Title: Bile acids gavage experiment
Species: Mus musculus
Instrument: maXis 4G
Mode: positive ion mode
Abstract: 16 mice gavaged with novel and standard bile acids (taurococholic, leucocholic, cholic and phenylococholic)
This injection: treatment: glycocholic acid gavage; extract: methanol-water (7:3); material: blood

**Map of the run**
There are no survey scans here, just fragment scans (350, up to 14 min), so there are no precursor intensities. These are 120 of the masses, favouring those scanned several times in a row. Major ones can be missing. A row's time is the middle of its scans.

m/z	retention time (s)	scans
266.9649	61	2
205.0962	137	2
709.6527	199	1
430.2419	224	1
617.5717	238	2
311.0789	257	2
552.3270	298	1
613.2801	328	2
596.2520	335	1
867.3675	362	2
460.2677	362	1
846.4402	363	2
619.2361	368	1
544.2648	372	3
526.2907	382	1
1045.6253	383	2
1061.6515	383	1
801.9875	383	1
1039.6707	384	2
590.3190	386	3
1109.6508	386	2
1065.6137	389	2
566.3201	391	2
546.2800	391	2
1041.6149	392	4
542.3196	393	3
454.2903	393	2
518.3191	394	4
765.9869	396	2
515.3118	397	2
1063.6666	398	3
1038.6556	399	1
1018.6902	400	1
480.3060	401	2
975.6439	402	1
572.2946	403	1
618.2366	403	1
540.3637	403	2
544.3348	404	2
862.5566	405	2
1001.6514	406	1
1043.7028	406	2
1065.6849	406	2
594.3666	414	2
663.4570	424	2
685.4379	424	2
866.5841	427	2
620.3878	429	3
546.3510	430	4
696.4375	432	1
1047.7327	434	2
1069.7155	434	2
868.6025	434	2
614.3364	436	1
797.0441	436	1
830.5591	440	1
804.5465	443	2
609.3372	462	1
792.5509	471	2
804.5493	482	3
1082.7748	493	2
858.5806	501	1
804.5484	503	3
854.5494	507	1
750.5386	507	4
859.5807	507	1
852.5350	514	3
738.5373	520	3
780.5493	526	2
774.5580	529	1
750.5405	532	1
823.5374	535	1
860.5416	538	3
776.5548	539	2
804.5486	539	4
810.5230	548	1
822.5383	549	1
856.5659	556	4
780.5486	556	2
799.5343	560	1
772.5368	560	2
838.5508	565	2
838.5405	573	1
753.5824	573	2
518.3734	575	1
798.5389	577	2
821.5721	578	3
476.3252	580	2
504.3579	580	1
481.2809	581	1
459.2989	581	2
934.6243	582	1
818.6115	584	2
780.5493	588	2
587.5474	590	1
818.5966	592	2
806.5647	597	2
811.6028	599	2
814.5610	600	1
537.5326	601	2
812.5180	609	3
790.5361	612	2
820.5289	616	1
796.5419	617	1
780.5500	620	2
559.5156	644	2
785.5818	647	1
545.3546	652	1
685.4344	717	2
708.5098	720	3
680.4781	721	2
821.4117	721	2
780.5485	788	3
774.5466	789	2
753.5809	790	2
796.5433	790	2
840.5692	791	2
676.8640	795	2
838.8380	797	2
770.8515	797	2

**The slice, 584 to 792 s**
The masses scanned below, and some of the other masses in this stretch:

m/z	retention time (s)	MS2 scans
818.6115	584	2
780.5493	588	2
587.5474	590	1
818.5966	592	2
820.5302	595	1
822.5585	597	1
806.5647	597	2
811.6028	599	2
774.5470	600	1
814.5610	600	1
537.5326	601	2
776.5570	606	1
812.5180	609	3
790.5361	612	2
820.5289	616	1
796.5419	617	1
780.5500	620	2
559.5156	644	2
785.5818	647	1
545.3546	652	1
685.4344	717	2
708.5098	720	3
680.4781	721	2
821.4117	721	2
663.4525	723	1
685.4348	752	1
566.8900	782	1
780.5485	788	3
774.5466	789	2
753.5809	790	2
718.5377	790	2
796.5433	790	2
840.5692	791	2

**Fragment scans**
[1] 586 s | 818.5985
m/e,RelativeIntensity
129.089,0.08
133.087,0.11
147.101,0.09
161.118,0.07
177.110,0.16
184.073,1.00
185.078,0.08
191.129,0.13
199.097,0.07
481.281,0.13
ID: Lipid: PC O-40:7 (C48H84NO7P, [M+H]+). Sum composition; the individual chains are not resolved.
Fragment ions: 147.101 = C7H15O3+; 161.118 = C8H17O3+; 191.129 = C9H19O4+; 199.097 = C10H15O4+

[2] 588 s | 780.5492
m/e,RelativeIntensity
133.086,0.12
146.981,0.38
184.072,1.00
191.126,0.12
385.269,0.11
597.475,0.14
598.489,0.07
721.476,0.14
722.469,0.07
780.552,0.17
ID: C44H79NO8P+; most likely C44H78NO8P as [M+H]+. No structure assigned. Estimated probability 0.82.
Fragment ions: 721.476 = C41H70O8P+ (loss of C3H9N); 780.552 = C44H79NO8P+ (precursor)

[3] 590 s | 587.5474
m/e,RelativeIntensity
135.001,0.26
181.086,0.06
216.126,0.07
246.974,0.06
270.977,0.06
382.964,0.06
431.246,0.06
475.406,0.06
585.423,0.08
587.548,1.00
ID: Ion formula C36H72N2NaO2+; adduct and structure open. Another ion of the same compound would help confirm this.

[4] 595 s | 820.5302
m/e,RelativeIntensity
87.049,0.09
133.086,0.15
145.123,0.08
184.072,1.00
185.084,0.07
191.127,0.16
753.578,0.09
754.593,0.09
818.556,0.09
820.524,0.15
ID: Fragments with one fitting formula: 145.123 C8H17O2+.

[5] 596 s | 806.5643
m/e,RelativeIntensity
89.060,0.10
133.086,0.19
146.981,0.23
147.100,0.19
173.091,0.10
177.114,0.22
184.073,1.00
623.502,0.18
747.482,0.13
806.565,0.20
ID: C46H81NO8P+; most likely C46H80NO8P as [M+H]+. No structure assigned. Estimated probability 0.82.

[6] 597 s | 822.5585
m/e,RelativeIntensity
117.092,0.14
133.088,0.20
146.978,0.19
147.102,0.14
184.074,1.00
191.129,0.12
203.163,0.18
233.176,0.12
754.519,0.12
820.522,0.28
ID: Ion formula probably C46H81NO9P+. Estimated probability 0.80.
Fragment ions: 117.092 = C6H13O2+; 147.102 = C7H15O3+; 191.129 = C9H19O4+; 203.163 = C11H23O3+; 233.176 = C12H25O4+; 754.519 = C45H73NO6P+

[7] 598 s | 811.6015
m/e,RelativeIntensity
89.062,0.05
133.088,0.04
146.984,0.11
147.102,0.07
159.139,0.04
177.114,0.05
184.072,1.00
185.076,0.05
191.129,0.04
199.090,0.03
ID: Ion formula probably C46H85NO8P+. The selected precursor is its M+1 isotope peak. Estimated probability 0.61.

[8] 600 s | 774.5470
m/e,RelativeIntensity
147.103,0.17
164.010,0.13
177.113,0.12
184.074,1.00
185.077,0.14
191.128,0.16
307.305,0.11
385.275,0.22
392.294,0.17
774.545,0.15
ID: Fragments with one fitting formula: 147.103 C7H15O3+.

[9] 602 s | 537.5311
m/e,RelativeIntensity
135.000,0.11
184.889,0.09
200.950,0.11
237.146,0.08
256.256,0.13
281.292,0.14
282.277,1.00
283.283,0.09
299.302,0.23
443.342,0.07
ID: C34H69N2O2+; most likely C34H68N2O2 as [M+H]+. No structure assigned.

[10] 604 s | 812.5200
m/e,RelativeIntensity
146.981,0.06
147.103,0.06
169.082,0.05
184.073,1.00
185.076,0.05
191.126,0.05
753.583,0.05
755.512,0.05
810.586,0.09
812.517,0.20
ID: Ion formula probably C47H75NO8P+. This scan alone may not settle the call. Estimated probability 0.83.
Fragment ions: 147.103 = C7H15O3+; 812.517 = C47H75NO8P+ (precursor)

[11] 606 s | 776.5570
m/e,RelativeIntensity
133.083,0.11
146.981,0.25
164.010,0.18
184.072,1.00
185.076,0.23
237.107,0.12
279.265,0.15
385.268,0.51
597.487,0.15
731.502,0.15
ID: Ion formula probably C45H79NO7P+. Estimated probability 0.75.
Fragment ions: 164.010 = C4H7NO4P+; 731.502 = C43H72O7P+ (loss of C2H7N)

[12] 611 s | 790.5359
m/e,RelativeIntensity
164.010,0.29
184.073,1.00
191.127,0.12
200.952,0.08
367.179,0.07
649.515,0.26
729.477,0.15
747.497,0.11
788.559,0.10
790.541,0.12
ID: Ion formula probably C45H77NO8P+. Estimated probability 0.75. Likely class: Glycerophospholipids.
Fragment ions: 164.010 = C4H7NO4P+; 729.477 = C42H68NO7P+•; 747.497 = C43H72O8P+ (loss of C2H5N); 790.541 = C45H77NO8P+ (precursor)

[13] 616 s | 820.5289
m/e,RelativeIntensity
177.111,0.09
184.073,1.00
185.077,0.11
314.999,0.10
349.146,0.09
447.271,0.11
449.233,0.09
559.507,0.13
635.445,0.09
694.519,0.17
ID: Ion formula probably C42H79NO12P+. Estimated probability 0.59.
Fragment ions: 349.146 = C22H21O4+; 559.507 = C37H67O3+; 694.519 = C40H73NO6P+

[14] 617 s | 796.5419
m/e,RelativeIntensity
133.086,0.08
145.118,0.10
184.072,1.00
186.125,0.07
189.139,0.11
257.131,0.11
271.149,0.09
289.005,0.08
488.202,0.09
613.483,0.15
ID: Ion formula probably C44H79NO9P+.

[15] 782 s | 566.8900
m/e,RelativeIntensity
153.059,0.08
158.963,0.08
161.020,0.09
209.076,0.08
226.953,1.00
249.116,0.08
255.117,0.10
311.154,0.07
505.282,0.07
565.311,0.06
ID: Reads as salt cluster ion. This scan alone may not settle the call. Estimated probability 0.56.

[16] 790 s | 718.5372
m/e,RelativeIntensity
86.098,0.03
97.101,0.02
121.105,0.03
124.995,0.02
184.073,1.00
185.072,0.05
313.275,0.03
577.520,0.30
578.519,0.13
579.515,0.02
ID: Ion formula C39H77NO8P+; adduct and structure open. Estimated probability 1.00. Likely class: Glycerophospholipids.
Fragment ions: 577.520 = C37H69O4+; 578.519 = C36H68NO4+

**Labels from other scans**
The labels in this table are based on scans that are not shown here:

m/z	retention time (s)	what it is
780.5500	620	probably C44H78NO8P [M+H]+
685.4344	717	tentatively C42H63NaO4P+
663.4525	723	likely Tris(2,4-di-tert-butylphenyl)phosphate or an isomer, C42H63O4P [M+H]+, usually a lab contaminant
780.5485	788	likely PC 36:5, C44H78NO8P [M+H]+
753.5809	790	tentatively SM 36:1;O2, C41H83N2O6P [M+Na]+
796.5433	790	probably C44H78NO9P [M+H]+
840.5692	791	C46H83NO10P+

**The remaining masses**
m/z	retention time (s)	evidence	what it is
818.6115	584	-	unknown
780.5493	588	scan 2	probably C44H78NO8P [M+H]+
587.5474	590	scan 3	probably C36H72N2NaO2+
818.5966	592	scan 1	PC O-40:7, C48H84NO7P [M+H]+
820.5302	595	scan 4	unknown
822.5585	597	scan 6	tentatively C46H81NO9P+
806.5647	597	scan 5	probably C46H80NO8P [M+H]+
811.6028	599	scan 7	perhaps an isotope peak of C46H85NO8P+
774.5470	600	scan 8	unknown
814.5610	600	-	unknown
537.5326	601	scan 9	probably C34H68N2O2 [M+H]+
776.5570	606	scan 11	tentatively C45H79NO7P+
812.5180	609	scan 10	tentatively C47H75NO8P+
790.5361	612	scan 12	tentatively C45H77NO8P+
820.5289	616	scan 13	tentatively C42H79NO12P+
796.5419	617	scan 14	tentatively C44H79NO9P+
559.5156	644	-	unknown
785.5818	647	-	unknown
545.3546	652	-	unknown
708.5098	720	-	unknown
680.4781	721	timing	probably [M+NH4]+ of the molecule that gives 663.4525 (likely Tris(2,4-di-tert-butylphenyl)phosphate or an isomer), usually a lab contaminant
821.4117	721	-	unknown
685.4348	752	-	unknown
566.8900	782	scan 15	probably a salt cluster ion
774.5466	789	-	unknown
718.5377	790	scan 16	C39H77NO8P+

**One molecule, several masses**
- At 723 s, 2 masses probably come from one molecule, likely Tris(2,4-di-tert-butylphenyl)phosphate or an isomer (C42H63O4P), usually a lab contaminant: 663.4525 [M+H]+ and 680.4781 [M+NH4]+.